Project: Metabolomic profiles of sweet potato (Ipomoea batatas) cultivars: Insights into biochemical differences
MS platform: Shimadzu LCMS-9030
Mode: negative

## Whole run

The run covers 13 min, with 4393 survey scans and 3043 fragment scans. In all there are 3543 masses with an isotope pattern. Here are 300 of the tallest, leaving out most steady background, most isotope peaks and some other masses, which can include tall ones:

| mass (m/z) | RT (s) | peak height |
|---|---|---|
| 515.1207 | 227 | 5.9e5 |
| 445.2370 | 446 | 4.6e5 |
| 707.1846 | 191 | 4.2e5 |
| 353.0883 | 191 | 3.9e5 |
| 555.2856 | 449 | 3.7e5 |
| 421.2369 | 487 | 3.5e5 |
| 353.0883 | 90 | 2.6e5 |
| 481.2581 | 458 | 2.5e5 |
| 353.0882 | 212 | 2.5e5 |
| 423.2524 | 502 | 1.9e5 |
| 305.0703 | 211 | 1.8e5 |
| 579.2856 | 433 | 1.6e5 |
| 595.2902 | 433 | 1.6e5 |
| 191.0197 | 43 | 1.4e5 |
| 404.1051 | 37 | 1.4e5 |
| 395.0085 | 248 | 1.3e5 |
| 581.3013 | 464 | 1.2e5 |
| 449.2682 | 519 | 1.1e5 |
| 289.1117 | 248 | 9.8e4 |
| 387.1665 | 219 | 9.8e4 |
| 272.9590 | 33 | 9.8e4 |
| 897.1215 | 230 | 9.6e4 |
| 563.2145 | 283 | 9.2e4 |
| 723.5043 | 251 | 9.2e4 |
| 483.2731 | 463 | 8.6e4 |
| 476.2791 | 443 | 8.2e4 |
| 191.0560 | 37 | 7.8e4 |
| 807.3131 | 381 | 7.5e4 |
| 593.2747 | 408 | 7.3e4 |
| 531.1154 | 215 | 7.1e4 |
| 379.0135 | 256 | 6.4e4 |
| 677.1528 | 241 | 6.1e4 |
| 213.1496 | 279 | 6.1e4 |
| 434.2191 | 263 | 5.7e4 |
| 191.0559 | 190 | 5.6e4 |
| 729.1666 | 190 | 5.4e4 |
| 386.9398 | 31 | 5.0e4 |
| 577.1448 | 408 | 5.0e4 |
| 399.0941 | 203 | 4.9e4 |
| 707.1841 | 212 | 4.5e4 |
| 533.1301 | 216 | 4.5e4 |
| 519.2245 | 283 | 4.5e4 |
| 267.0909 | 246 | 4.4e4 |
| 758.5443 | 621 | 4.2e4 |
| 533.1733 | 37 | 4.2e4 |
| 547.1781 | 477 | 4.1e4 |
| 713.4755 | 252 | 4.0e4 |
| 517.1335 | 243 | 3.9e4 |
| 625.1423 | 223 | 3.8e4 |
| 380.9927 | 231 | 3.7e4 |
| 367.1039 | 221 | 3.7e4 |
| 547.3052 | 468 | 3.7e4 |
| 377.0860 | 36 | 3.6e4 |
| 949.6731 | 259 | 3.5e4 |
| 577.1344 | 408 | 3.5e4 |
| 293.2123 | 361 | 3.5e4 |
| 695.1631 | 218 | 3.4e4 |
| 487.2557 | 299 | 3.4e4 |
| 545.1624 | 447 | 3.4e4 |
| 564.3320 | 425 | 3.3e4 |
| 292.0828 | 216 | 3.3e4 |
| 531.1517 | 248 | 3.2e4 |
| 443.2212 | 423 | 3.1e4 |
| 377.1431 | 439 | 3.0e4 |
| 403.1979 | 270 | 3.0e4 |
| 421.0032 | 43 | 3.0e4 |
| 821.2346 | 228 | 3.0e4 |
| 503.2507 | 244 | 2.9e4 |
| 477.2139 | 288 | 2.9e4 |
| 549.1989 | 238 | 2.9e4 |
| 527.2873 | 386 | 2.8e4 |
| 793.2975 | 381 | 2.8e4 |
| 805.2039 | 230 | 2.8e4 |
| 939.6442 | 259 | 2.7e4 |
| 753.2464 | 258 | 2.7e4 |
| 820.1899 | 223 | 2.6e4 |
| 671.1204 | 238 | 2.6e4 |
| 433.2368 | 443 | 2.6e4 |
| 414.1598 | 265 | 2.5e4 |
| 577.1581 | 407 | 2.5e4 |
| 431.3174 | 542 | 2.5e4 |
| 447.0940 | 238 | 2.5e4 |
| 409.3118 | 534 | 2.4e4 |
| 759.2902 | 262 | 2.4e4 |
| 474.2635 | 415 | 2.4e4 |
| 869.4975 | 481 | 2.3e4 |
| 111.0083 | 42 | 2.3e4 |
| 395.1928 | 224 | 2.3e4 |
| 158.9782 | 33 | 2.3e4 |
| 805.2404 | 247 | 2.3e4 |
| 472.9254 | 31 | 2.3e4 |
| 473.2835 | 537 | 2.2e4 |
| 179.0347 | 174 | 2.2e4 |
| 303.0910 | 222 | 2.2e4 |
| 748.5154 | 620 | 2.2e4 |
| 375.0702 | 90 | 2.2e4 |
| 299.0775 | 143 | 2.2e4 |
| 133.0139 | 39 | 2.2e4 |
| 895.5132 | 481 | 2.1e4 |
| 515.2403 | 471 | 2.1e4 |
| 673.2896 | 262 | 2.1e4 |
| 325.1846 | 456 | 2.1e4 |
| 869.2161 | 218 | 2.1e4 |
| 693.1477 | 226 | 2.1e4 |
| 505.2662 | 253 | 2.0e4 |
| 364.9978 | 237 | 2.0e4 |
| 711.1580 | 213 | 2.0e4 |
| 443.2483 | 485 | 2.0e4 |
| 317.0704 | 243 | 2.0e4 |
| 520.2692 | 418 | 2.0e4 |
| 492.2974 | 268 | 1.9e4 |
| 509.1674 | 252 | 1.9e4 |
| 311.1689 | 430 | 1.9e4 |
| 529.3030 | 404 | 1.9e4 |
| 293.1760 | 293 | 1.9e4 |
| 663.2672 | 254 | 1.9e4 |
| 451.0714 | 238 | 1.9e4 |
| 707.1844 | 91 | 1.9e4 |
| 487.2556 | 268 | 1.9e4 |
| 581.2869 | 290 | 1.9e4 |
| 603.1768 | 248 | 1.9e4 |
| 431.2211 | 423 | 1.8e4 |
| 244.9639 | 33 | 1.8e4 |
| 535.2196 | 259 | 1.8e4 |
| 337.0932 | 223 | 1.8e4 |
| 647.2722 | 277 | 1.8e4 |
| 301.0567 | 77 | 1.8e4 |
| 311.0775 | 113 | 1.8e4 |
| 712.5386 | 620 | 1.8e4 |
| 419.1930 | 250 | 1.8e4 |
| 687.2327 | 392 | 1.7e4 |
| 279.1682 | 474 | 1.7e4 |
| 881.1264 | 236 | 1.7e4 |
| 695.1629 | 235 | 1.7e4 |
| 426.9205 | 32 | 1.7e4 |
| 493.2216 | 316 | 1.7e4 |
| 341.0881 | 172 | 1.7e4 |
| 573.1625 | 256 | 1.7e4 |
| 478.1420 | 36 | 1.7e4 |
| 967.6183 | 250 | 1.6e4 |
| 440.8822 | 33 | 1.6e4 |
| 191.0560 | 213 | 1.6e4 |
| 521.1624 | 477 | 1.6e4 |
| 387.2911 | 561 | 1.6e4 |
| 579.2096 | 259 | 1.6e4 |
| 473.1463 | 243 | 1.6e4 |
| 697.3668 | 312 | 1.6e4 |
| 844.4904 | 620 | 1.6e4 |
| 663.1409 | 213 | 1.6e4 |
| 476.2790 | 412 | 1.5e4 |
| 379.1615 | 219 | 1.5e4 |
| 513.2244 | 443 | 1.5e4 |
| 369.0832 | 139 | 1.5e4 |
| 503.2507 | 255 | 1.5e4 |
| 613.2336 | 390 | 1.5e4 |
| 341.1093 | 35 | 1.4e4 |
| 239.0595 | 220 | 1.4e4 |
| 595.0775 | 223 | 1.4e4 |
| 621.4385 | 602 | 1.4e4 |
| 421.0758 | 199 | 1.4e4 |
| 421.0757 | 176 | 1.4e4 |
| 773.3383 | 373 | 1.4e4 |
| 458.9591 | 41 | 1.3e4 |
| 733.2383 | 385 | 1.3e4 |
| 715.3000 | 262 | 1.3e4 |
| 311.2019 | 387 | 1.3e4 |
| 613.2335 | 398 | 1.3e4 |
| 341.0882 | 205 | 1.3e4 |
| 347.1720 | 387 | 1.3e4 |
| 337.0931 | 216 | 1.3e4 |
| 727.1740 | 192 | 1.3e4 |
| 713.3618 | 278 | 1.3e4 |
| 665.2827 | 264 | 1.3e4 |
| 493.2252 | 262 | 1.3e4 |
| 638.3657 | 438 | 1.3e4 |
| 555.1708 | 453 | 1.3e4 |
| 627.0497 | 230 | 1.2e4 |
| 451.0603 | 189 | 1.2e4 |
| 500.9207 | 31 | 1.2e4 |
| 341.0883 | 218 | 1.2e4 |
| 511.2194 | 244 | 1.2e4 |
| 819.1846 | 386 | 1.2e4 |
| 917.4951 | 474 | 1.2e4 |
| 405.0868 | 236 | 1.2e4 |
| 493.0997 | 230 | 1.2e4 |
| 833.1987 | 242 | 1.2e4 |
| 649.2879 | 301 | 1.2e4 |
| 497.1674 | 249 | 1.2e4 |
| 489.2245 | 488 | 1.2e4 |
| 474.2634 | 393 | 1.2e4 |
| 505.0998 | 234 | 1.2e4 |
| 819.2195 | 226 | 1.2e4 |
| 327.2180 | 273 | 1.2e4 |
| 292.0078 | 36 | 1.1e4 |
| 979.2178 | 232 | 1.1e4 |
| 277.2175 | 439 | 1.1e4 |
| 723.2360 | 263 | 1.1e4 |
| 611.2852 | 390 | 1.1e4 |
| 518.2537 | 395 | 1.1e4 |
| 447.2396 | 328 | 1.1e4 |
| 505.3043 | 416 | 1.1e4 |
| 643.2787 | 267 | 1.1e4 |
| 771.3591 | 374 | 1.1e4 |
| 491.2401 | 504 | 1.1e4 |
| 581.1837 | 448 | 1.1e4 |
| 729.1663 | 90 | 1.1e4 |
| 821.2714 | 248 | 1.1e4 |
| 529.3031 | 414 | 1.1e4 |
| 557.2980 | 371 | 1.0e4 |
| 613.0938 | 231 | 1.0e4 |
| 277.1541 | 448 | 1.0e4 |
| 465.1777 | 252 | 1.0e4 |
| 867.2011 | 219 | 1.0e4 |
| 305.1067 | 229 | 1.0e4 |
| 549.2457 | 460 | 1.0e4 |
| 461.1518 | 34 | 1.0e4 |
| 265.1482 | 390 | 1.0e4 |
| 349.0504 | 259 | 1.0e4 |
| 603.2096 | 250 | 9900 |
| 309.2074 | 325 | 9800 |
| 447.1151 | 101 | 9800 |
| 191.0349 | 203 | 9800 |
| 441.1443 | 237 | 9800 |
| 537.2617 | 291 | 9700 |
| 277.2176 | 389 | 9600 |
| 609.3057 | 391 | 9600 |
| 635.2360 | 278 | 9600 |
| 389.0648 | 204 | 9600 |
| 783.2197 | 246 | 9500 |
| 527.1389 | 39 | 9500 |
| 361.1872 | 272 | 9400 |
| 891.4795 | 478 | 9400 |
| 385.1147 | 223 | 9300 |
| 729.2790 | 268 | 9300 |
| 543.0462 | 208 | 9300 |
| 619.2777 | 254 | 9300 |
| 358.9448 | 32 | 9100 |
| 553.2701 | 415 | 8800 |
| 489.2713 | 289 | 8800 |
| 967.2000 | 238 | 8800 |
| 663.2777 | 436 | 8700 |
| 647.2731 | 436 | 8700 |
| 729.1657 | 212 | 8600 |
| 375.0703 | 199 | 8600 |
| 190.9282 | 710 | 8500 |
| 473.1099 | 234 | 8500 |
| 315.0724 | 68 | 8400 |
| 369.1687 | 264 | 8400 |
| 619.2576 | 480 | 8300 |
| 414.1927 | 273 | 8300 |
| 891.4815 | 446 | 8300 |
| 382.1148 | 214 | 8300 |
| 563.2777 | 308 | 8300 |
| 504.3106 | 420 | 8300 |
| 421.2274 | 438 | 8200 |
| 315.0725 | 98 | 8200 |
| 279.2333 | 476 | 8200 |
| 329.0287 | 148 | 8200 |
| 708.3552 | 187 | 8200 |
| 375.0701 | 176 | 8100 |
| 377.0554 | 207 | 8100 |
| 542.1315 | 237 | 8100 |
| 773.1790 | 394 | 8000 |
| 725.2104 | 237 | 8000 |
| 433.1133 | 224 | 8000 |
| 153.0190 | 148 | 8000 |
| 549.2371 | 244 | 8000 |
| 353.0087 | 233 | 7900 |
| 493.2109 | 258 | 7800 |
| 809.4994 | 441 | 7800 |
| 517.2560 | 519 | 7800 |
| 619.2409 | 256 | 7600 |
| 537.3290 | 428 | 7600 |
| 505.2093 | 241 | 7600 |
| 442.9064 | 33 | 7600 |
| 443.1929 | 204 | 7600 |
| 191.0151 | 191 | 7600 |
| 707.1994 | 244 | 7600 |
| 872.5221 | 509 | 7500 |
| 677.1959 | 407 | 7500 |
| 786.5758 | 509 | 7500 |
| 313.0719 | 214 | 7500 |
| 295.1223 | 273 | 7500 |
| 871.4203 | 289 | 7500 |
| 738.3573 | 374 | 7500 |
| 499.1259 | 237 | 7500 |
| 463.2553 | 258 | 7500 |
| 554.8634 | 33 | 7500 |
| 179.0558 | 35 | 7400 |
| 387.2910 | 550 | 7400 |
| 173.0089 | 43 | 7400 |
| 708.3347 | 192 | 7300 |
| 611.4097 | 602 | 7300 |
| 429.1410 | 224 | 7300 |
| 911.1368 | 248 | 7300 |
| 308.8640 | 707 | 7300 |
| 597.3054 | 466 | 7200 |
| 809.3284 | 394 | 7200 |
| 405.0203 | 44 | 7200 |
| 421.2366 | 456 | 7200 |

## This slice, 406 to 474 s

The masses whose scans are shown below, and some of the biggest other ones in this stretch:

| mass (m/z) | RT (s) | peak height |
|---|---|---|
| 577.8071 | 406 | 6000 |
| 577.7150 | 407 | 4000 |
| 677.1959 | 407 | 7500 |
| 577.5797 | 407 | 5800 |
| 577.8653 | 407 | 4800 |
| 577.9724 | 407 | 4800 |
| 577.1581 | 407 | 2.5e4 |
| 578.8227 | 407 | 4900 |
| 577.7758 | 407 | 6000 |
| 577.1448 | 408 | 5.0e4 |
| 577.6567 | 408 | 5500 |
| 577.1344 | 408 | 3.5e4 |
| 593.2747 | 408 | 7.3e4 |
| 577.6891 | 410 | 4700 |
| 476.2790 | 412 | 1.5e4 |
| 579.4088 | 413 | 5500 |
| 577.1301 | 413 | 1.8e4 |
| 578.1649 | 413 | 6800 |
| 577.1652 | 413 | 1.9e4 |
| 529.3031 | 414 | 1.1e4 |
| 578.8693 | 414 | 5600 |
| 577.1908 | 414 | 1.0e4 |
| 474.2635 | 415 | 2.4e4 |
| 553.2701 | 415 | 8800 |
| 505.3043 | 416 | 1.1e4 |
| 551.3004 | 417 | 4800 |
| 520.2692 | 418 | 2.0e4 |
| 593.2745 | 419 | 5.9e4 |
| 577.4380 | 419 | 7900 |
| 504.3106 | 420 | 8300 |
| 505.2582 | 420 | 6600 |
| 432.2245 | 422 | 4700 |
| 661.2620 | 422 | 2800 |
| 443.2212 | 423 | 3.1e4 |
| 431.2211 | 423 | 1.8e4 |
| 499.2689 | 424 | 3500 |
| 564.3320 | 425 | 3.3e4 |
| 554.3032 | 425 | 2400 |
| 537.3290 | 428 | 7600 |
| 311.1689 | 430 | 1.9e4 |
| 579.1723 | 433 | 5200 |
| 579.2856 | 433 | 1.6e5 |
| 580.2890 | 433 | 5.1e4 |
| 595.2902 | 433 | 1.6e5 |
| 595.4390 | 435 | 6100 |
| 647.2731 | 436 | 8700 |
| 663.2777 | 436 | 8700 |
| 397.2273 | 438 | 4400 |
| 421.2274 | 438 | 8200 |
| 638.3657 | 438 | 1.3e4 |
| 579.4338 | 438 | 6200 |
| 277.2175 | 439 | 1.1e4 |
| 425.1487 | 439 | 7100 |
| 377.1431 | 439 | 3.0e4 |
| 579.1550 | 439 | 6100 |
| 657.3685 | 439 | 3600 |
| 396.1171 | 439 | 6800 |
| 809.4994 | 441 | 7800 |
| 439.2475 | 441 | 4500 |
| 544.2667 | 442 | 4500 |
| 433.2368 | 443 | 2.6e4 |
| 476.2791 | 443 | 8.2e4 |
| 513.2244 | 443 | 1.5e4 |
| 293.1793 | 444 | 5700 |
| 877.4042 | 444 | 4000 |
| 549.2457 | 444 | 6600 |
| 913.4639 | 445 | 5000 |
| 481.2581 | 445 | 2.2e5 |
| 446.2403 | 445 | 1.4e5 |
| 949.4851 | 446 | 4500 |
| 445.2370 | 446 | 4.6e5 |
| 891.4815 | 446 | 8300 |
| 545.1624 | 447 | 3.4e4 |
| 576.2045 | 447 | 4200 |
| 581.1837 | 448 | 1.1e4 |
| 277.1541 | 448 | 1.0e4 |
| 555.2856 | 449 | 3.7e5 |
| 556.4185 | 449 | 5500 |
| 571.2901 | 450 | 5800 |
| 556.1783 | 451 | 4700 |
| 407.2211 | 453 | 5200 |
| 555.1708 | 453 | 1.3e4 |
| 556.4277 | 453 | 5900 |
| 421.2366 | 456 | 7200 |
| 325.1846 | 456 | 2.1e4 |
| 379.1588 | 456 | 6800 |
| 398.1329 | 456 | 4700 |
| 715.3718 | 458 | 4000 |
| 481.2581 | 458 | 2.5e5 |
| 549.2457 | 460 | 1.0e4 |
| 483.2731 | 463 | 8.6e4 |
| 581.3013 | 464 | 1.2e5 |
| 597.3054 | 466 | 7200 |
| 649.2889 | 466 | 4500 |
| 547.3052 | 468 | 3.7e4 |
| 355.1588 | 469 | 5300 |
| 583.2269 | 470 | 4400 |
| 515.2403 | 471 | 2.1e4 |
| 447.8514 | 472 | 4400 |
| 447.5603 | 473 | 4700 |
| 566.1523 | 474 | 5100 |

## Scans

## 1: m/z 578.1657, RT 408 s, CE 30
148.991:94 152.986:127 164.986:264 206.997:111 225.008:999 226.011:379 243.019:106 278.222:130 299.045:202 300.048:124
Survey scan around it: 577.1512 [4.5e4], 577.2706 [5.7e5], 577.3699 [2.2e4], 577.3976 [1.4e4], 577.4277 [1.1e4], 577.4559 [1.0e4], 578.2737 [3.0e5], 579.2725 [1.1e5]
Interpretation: Reads as multiply charged ion. Another ion of the same compound would help confirm this. The spectrum may be mixed.

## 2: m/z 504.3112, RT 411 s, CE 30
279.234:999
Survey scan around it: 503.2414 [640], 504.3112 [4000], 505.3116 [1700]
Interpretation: Likely formula C25H48NO7P ([M-H]-, ion C25H47NO7P-). Class: Glycerophospholipids.
Possible structures for C25H48NO7P [M-H]- (probability):
CCCCCC=CCC=CCCCCCCCC(=O)OCC(O)COP(=O)(O)OCCN(C)C (in silico), p=0.13
CCCCCC=CCC=CCCCCCCCC(=O)OC(CO)COP(=O)(O)OCCN(C)C, p=0.13
none of these, p=0.74
Assigned peaks:
279.234 C18H31O2-

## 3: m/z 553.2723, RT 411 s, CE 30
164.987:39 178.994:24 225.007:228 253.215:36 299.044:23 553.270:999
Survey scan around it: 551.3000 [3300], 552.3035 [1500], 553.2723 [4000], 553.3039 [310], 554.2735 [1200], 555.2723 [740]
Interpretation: Likely formula C25H46O11S ([M-H]-, ion C25H45O11S-). Class: Glycerolipids.
Assigned peaks:
553.270 C25H45O11S- (precursor)
299.044 C9H15O9S-
225.007 C6H9O7S-

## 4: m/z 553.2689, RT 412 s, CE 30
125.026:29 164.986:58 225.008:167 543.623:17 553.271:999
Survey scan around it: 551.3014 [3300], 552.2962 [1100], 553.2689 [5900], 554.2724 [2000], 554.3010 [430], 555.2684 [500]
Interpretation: Likely formula C25H46O11S ([M-H]-, ion C25H45O11S-). Class: Glycerolipids.
Assigned peaks:
553.271 C25H45O11S- (precursor)
225.008 C6H9O7S-
164.986 C4H5O5S-

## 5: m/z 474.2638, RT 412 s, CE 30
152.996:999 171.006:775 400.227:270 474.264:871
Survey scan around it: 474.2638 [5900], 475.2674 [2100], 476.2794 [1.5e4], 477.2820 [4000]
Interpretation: Tentative composition C23H41NO7P-. Class: Glycerophospholipids.
Assigned peaks:
474.264 C23H41NO7P- (precursor)
400.227 C20H35NO5P- (loss of C3H6O2)
171.006 C3H8O6P-
152.996 C3H6O5P-

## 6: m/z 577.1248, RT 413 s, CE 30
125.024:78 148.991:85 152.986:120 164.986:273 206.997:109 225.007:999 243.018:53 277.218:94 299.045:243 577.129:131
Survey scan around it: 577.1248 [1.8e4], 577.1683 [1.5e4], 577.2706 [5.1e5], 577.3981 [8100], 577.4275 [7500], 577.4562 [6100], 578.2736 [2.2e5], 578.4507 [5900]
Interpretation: Candidate ion formulas, none certain: C23H29O15S- 0.94. Top candidate: [M-H]- of C23H30O15S. Under C23H29O15S-: peaks explained: 299.045 C9H15O9S-, 243.018 C6H11O8S-, 225.007 C6H9O7S-, 206.997 C6H7O6S-, 164.986 C4H5O5S-, 152.986 C3H5O5S-, 148.991 C4H5O4S-, 125.024 C6H5O3-. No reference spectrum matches. The spectrum may be mixed.

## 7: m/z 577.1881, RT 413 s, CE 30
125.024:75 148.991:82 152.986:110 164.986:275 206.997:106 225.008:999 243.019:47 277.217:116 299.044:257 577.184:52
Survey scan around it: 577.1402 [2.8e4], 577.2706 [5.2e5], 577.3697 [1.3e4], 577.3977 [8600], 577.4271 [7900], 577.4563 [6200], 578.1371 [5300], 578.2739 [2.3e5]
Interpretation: Fragments with one fitting formula: 125.024 C6H5O3-. Candidate ion formulas, none certain: C27H33N2O10S- 0.17. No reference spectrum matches. The spectrum may be mixed.

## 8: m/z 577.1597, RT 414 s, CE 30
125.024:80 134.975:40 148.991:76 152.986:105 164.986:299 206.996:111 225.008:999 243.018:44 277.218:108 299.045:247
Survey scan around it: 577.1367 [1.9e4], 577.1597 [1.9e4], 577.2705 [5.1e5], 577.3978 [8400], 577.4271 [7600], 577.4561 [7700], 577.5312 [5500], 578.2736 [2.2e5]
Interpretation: Candidate ion formulas, none certain: C24H33O14S- 0.90. Top candidate: [M-H]- of C24H34O14S. Under C24H33O14S-: assigned product ions: 299.045 C9H15O9S-, 277.218 C18H29O2-, 243.018 C6H11O8S-, 225.008 C6H9O7S-, 206.996 C6H7O6S-, 164.986 C4H5O5S-, 152.986 C3H5O5S-, 148.991 C4H5O4S-, 134.975 C3H3O4S-, 125.024 C6H5O3-. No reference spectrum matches. The spectrum may be mixed.

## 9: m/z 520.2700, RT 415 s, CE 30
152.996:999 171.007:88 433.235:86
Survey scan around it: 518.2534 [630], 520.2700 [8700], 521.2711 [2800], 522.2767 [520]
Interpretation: Ion formula C24H43NO9P-; adduct and structure open. Class: Glycerophospholipids.
Assigned peaks:
433.235 C21H38O7P- (loss of C3H5NO2)
171.007 C3H8O6P-
152.996 C3H6O5P-

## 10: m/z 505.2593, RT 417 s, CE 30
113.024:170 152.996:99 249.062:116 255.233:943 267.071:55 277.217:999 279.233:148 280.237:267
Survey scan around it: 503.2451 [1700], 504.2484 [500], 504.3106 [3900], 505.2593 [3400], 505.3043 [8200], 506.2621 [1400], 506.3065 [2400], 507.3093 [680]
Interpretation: Tentatively the lipid LPG 18:3 (C24H43O9P, [M-H]-). The spectrum may be mixed.
Assigned peaks:
279.233 C18H31O2-
277.217 C18H29O2-
255.233 C16H31O2-
152.996 C3H6O5P-
113.024 C5H5O3-

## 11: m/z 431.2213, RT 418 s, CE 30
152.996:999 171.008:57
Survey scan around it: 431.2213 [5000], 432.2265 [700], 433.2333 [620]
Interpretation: Probably LPA 18:3, C21H37O7P, as [M-H]-. A better scan would help confirm this.
Assigned peaks:
152.996 C3H6O5P-

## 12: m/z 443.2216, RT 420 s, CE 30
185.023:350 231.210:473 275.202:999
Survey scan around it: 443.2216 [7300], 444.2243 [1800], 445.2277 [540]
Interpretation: Likely formula C22H37O7P ([M-H]-, ion C22H36O7P-). Class: Glycerophospholipids. A better scan would help confirm this.
Possible structures for C22H37O7P [M-H]- (probability):
CCC=CCC=CCC=CCC=CCCCCC(=O)OCC(O)COP(=O)(O)OC (in silico), p=0.11
CCC=CCC=CCC=CCC=CCCCCC(=O)OC(CO)COP(=O)(O)OC (in silico), p=0.03
none of these, p=0.86
Assigned peaks:
275.202 C18H27O2- (loss of C4H9O5P)

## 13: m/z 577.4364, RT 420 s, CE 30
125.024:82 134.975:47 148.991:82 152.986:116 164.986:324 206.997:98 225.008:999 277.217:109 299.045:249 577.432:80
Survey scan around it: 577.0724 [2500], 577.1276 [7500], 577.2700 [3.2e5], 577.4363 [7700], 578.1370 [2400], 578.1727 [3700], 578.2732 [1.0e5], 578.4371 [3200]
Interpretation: Fragments with one fitting formula: 125.024 C6H5O3-. Candidate ion formulas, none certain: C31H62ClN2O5- 0.29. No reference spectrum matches. The spectrum may be mixed.

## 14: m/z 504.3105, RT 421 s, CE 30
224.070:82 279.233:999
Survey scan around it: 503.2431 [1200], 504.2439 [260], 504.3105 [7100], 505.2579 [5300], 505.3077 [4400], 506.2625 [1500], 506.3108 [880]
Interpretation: Tentative composition C25H47NO7P-. Class: Glycerophospholipids. A better scan would help confirm this.
Assigned peaks:
279.233 C18H31O2-

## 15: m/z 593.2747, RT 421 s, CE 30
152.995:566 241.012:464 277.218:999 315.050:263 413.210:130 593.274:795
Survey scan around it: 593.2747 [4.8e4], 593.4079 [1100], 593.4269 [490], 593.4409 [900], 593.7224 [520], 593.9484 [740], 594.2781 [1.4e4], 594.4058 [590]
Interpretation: Level 3: LPI 18:3 | C27H47O12P | [M-H]-. Double-bond position and branching are not determined.
Assigned peaks:
593.274 C27H46O12P- (precursor)
413.210 C21H34O6P- (loss of C6H12O6)
315.050 C16H11O7-
277.218 C18H29O2-
241.012 C6H10O8P-
152.995 C3H6O5P-

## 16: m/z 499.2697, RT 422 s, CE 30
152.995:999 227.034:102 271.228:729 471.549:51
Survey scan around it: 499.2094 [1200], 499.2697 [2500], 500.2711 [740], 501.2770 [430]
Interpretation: Tentatively CCCCCCCCCCCCCCCC(=O)OCC(COP(=O)(O)OCC(O)CO)OO or a related isomer (C22H45O10P, [M-H]-).
Assigned peaks:
271.228 C16H31O3-
152.995 C3H6O5P-

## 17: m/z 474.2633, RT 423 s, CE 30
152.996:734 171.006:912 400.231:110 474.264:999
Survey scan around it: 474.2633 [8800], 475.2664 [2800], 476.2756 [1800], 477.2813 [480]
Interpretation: Tentatively GP-NAE 18:3, CCC=CCC=CCC=CCCCCCCCC(=O)NCCOP(=O)(O)OCC(O)CO or a related isomer (C23H42NO7P, [M-H]-). Class: Glycerophospholipids.
Assigned peaks:
474.264 C23H41NO7P- (precursor)
171.006 C3H8O6P-
152.996 C3H6O5P-

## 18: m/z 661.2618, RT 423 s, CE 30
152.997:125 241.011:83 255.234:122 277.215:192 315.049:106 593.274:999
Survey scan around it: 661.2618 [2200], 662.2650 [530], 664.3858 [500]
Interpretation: Probably LPI 18:3, C27H47O12P, as [M-H+HCOONa]-. Another ion of the same compound would help confirm this.
Assigned peaks:
593.274 C27H46O12P- (loss of CHNaO2)
277.215 C16H30NaO2-
255.234 C16H31O2-

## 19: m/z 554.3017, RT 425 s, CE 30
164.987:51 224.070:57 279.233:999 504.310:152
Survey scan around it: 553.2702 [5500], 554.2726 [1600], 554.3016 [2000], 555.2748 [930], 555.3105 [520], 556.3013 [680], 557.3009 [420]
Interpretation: Tentatively the lipid LPC 18:2 (C26H50NO7P, [M+Cl]-).
Assigned peaks:
279.233 C18H31O2-

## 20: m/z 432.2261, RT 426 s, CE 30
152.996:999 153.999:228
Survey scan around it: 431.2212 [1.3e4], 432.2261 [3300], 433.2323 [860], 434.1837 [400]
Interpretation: Probably LPA 18:3, C21H37O7P, as [M-H]-. The selected precursor is its M+1 isotope peak.

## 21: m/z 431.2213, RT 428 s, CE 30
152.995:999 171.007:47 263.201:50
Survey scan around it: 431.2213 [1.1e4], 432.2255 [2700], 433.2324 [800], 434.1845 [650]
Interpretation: Likely formula C21H37O7P ([M-H]-, ion C21H36O7P-). Class: Glycerophospholipids.
Assigned peaks:
263.201 C17H27O2- (loss of C4H9O5P)
152.995 C3H6O5P-

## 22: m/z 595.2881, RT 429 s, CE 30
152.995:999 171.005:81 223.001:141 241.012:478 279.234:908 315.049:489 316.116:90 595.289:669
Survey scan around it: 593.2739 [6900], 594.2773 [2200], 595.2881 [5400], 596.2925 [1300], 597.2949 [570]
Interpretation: Level 3: LPI 18:2 | C27H49O12P | [M-H]-.
Assigned peaks:
595.289 C27H48O12P- (precursor)
241.012 C6H10O8P-
223.001 C6H8O7P-
152.995 C3H6O5P-

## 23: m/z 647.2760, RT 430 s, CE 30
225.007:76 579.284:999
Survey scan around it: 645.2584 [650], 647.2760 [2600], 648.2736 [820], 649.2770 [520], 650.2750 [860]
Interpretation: Tentatively the lipid SQMG 18:2 (C27H48O11S, [M-H+HCOONa]-). Another ion of the same compound would help confirm this.
Assigned peaks:
579.284 C27H47O11S- (loss of CHNaO2)
225.007 C6H9O7S-

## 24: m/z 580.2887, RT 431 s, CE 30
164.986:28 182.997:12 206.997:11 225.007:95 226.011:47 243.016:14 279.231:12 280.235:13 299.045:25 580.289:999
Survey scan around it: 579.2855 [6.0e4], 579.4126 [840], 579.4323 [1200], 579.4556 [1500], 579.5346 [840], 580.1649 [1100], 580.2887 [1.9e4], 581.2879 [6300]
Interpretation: Tentatively the lipid SQMG 18:2 (C27H48O11S, [M-H]-). The selected precursor is its M+1 isotope peak.

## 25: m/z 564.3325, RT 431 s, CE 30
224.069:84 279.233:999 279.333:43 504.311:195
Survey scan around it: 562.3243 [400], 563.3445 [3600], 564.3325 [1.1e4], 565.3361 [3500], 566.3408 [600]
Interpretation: Appears at about the same time as scan 19, and the two masses fit one molecule, C26H50NO7P, as [M+Cl]- there and [M+HCOO]- here. Level 3: LPC 18:2 | C26H50NO7P | [M+HCOO]-. The chain is known only by its carbons and double bonds.
Assigned peaks:
504.311 C25H47NO7P- (loss of C2H4O2)
279.233 C18H31O2-
224.069 C7H15NO5P-

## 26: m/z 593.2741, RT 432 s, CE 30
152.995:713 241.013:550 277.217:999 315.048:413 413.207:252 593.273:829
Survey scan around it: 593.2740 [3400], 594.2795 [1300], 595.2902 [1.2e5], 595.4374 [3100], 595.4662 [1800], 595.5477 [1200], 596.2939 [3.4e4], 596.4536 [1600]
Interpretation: Level 3: LPI 18:3 | C27H47O12P | [M-H]-. Double-bond position and branching are not determined.
Assigned peaks:
593.273 C27H46O12P- (precursor)
413.207 C21H34O6P- (loss of C6H12O6)
315.048 C9H16O10P-
277.217 C18H29O2-
152.995 C3H6O5P-

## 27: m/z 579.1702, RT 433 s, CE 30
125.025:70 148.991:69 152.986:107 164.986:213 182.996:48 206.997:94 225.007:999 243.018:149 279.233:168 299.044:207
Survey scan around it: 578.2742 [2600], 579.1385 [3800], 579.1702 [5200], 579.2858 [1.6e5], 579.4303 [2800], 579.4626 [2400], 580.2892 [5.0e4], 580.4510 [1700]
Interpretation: Candidate ion formulas, none certain: C31H31O9S- 0.73. Top candidate: [M-H]- of C31H32O9S. Under C31H31O9S-: assigned ions: 299.044 C9H15O9S-, 243.018 C6H11O8S-, 225.007 C6H9O7S-, 206.997 C6H7O6S-, 182.996 C4H7O6S-, 164.986 C4H5O5S-, 152.986 C3H5O5S-, 148.991 C4H5O4S-, 125.025 C6H5O3-. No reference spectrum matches. The spectrum may be mixed.

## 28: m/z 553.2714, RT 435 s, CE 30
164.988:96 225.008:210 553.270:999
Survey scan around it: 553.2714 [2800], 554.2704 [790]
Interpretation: Ion formula C25H45O11S-; adduct and structure open. A better scan would help confirm this.

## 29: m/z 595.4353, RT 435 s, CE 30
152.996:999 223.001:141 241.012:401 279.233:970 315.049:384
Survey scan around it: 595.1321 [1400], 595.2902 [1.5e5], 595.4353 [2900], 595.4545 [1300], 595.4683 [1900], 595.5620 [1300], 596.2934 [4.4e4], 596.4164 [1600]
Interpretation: Candidate ion formulas, none certain: C31H64O8P- 0.92. Top candidate: [M-H]- of C31H65O8P. Under C31H64O8P-: fragment formulas: 279.233 C18H31O2-, 152.996 C3H6O5P-. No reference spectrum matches. The spectrum may be mixed.

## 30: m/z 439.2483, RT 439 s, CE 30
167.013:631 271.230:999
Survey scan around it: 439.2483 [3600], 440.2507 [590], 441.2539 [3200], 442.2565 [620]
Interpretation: Tentative composition C20H40O8P-. Another ion of the same compound would help confirm this.

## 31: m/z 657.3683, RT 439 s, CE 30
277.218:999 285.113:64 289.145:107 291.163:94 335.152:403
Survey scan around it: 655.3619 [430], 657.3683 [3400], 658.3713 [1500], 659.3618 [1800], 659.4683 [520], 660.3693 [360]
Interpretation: Candidate ion formulas, none certain: C36H54N2O7P- 0.09. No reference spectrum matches.

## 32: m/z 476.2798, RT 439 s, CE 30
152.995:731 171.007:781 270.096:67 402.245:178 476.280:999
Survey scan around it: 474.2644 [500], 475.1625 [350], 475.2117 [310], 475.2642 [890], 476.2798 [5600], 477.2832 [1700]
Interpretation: Ion formula C23H43NO7P-; adduct and structure open. Class: Glycerophospholipids.
Assigned peaks:
476.280 C23H43NO7P- (precursor)
171.007 C3H8O6P-
152.995 C3H6O5P-

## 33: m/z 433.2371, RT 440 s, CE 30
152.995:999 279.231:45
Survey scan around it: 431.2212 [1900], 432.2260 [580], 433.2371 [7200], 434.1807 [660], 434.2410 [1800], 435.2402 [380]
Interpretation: Tentatively the lipid LPA 18:2 (C21H39O7P, [M-H]-). A better scan would help confirm this.
Assigned peaks:
279.231 C18H31O2- (loss of C3H7O5P)
152.995 C3H6O5P-

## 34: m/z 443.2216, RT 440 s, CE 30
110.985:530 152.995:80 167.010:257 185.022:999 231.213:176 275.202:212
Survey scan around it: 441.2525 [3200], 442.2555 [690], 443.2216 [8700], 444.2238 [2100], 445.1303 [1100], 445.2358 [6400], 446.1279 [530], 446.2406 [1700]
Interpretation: Ion formula C22H36O7P-; adduct and structure open. Class: Glycerophospholipids.
Assigned peaks:
275.202 C18H27O2- (loss of C4H9O5P)
185.022 C4H10O6P-
167.010 C4H8O5P-
152.995 C3H6O5P-
110.985 CH4O4P-

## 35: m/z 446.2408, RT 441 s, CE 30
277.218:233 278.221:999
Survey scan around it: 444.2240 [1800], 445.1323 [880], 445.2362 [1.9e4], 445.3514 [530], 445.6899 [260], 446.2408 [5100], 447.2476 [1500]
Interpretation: Ion formula C22H38O7P-; adduct and structure open. The selected precursor is its M+1 isotope peak.

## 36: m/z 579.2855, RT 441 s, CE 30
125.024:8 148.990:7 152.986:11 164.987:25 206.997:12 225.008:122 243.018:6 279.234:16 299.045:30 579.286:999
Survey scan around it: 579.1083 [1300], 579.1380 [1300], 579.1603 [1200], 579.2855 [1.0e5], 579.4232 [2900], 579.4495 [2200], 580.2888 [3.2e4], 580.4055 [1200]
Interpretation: Elutes with scan 23, and together they fit one molecule, C27H48O11S, as [M-H+HCOONa]- there and [M-H]- here. Probably SQMG 18:2, C27H48O11S, as [M-H]-.
Assigned peaks:
579.286 C27H47O11S- (precursor)
299.045 C9H15O9S-
279.234 C18H31O2-
243.018 C6H11O8S-
225.008 C6H9O7S-
206.997 C6H7O6S-
164.987 C4H5O5S-
152.986 C3H5O5S-
148.990 C4H5O4S-
125.024 C6H5O3-

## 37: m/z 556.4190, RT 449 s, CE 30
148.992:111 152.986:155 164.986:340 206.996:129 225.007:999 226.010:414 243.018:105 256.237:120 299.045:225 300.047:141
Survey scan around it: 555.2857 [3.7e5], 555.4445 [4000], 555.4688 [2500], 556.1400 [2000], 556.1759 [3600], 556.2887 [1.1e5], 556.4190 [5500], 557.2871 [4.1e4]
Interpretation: Reads as multiply charged ion. Another ion of the same compound would help confirm this. The spectrum may be mixed.

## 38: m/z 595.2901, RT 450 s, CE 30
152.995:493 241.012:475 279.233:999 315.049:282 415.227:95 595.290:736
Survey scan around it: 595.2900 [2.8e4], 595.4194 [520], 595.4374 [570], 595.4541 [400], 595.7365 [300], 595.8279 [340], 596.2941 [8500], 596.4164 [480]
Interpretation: Lipid: LPI 18:2 (C27H49O12P, [M-H]-). Double-bond position and branching are not determined.
Assigned peaks:
595.290 C27H48O12P- (precursor)
415.227 C21H36O6P- (loss of C6H12O6)
279.233 C18H31O2-
241.012 C6H10O8P-
152.995 C3H6O5P-

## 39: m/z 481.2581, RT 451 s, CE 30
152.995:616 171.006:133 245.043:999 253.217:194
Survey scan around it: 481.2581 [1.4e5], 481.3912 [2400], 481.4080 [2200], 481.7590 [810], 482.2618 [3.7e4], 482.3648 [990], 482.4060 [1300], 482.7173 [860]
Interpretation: Fragments are those of a lysophosphatidylglycerol. Mass fits LPG 16:1, C22H43O9P, as [M-H]-.
Assigned peaks:
253.217 C16H29O2-
245.043 C6H14O8P-
171.006 C3H8O6P-
152.995 C3H6O5P-

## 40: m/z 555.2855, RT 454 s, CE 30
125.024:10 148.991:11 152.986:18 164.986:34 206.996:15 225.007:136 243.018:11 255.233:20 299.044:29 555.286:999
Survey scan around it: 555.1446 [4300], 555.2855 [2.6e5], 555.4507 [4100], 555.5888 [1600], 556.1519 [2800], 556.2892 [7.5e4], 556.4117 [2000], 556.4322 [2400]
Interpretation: Ion formula C25H47O11S-; adduct and structure open. Class: Glycerolipids.
Assigned peaks:
555.286 C25H47O11S- (precursor)
299.044 C9H15O9S-
255.233 C16H31O2-
243.018 C6H11O8S-
225.007 C6H9O7S-
206.996 C6H7O6S-
164.986 C4H5O5S-
152.986 C3H5O5S-
148.991 C4H5O4S-
125.024 C6H5O3-

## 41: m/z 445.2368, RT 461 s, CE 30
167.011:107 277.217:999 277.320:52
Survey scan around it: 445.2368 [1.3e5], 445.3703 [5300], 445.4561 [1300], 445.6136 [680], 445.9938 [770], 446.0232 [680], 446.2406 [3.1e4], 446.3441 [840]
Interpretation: Likely formula C22H39O7P ([M-H]-, ion C22H38O7P-). Class: Glycerophospholipids.
Possible structures for C22H39O7P [M-H]- (probability):
CCC=CCC=CCC=CCCCCCCCC(=O)OCC(O)COP(=O)(O)OC (in silico), p=0.13
CCC=CCC=CCC=CCCCCCCCC(=O)OC(CO)COP(=O)(O)OC (in silico), p=0.04
none of these, p=0.83
Assigned peaks:
277.217 C18H29O2- (loss of C4H9O5P)
167.011 C4H8O5P-

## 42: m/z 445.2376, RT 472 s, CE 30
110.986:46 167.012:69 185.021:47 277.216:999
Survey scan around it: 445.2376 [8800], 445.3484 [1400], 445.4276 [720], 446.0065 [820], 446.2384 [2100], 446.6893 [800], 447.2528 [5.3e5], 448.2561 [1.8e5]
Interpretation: Likely formula C22H39O7P ([M-H]-, ion C22H38O7P-). Class: Glycerophospholipids.
Possible structures for C22H39O7P [M-H]- (probability):
CCC=CCC=CCC=CCCCCCCCC(=O)OCC(O)COP(=O)(O)OC (in silico), p=0.13
CCC=CCC=CCC=CCCCCCCCC(=O)OC(CO)COP(=O)(O)OC (in silico), p=0.04
none of these, p=0.83
Assigned peaks:
277.216 C18H29O2- (loss of C4H9O5P)
167.012 C4H8O5P-
110.986 CH4O4P-

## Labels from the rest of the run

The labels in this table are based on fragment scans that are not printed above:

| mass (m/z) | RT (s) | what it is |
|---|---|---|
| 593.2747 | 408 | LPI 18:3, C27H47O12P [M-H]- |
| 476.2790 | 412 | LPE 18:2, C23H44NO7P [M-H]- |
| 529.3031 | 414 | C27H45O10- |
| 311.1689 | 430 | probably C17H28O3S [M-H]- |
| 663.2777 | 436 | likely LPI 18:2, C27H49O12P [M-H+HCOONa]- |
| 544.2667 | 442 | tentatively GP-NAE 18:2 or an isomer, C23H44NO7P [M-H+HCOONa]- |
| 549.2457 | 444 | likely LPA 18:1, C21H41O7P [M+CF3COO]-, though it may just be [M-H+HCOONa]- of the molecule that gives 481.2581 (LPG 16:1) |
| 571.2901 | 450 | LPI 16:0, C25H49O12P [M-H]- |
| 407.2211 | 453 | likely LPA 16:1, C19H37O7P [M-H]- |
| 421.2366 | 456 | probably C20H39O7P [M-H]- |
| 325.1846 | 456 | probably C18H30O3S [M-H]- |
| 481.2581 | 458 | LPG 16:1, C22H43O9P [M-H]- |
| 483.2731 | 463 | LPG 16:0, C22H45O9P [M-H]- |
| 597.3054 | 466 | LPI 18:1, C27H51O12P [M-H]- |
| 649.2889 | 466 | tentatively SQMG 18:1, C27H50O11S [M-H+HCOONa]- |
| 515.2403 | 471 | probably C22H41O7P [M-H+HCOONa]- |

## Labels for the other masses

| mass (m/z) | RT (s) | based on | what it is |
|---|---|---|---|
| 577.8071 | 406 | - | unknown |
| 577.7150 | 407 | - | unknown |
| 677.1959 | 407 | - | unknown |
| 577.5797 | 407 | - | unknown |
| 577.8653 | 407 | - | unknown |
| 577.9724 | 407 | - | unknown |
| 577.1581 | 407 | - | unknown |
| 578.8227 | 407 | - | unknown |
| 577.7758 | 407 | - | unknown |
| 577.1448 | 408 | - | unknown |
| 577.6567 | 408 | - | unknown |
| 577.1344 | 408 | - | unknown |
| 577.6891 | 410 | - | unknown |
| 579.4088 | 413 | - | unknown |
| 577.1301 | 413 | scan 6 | unknown |
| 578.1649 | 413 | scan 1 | probably a multiply charged ion |
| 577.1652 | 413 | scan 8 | unknown |
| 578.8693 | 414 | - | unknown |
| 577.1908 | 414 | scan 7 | unknown |
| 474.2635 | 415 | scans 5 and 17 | tentatively GP-NAE 18:3 or an isomer, C23H42NO7P [M-H]- |
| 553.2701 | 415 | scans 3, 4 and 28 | probably C25H46O11S [M-H]- |
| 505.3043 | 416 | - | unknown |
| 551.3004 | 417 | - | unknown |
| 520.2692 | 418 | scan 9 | C24H43NO9P- |
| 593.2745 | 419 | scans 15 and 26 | LPI 18:3, C27H47O12P [M-H]- |
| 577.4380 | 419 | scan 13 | unknown |
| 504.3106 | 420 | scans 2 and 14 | probably C25H48NO7P [M-H]- |
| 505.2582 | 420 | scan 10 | tentatively LPG 18:3, C24H43O9P [M-H]- (the spectrum may be mixed) |
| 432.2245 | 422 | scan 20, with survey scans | probably an isotope peak of 431.2211 |
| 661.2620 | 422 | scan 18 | likely LPI 18:3, C27H47O12P [M-H+HCOONa]- |
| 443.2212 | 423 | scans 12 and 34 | probably C22H37O7P [M-H]- |
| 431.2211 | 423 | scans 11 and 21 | likely LPA 18:3, C21H37O7P [M-H]- |
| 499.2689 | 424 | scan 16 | tentatively CCCCCCCCCCCCCCCC(=O)OCC(COP(=O)(O)OCC(O)CO)OO or an isomer, C22H45O10P [M-H]- |
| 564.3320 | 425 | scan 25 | LPC 18:2, C26H50NO7P [M+HCOO]- |
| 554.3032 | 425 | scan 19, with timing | probably [M+Cl]- of the molecule that gives 564.3320 (LPC 18:2) |
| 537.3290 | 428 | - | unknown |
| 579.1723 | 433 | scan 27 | unknown |
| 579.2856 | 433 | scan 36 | likely SQMG 18:2, C27H48O11S [M-H]- |
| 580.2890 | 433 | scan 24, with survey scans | probably an isotope peak of 579.2856 |
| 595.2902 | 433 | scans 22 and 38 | LPI 18:2, C27H49O12P [M-H]- |
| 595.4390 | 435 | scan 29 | unknown |
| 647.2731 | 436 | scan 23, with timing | probably [M-H+HCOONa]- of the molecule that gives 579.2856 (likely SQMG 18:2) |
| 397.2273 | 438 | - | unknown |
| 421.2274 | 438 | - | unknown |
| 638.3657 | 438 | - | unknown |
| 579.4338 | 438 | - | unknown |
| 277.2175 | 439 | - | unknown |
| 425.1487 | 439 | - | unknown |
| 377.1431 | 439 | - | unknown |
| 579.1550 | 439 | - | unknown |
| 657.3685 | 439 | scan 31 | unknown |
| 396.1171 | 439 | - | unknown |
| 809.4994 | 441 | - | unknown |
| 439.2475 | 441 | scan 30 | tentatively C20H40O8P- |
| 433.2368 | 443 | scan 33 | tentatively LPA 18:2, C21H39O7P [M-H]- |
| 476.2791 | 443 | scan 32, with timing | probably [M-H]- of the molecule that gives 544.2667 (tentatively GP-NAE 18:2 or an isomer) |
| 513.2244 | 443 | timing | probably [M-H+HCOONa]- of the molecule that gives 445.2370 (C22H39O7P) |
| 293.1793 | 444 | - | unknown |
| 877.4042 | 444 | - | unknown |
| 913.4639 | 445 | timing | probably [2M+Na-2H]- of the molecule that gives 445.2370 (C22H39O7P) |
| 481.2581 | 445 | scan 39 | LPG 16:1, C22H43O9P [M-H]- |
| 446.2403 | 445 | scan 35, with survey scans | probably an isotope peak of 445.2370 |
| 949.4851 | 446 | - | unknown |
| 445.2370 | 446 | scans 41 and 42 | probably C22H39O7P [M-H]- |
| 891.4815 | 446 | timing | probably [2M-H]- of the molecule that gives 445.2370 (C22H39O7P) |
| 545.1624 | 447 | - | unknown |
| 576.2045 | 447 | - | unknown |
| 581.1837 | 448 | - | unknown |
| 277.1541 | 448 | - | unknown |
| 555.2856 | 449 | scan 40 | C25H47O11S- |
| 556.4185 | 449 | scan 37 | probably a multiply charged ion |
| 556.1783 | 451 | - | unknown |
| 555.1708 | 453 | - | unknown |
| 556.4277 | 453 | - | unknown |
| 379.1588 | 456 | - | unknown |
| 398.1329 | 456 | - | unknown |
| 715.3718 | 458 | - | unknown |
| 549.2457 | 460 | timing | probably [M-H+HCOONa]- of the molecule that gives 481.2581 (LPG 16:1) |
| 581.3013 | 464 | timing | probably [M-H]- of the molecule that gives 649.2889 (tentatively SQMG 18:1) |
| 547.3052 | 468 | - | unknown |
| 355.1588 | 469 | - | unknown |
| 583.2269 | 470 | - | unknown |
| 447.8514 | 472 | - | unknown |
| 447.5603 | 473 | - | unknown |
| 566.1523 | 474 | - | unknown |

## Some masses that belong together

- At 425 s, 2 masses probably come from one molecule, LPC 18:2 (C26H50NO7P): 564.3320 [M+HCOO]- and 554.3032 [M+Cl]-.
- At 433 s, 2 masses probably come from one molecule, likely SQMG 18:2 (C27H48O11S): 579.2856 [M-H]- and 647.2731 [M-H+HCOONa]-.
- At 442 s, 2 masses probably come from one molecule, tentatively GP-NAE 18:2 or an isomer (C23H44NO7P): 544.2667 [M-H+HCOONa]- and 476.2791 [M-H]-.
- At 446 s, 4 masses probably come from one molecule, C22H39O7P: 445.2370 [M-H]-, 513.2244 [M-H+HCOONa]-, 891.4815 [2M-H]- and 913.4639 [2M+Na-2H]-.
- At 458 s, 2 masses probably come from one molecule, LPG 16:1 (C22H43O9P): 481.2581 [M-H]- and 549.2457 [M-H+HCOONa]-.
- At 466 s, 2 masses probably come from one molecule, tentatively SQMG 18:1 (C27H50O11S): 649.2889 [M-H+HCOONa]- and 581.3013 [M-H]-.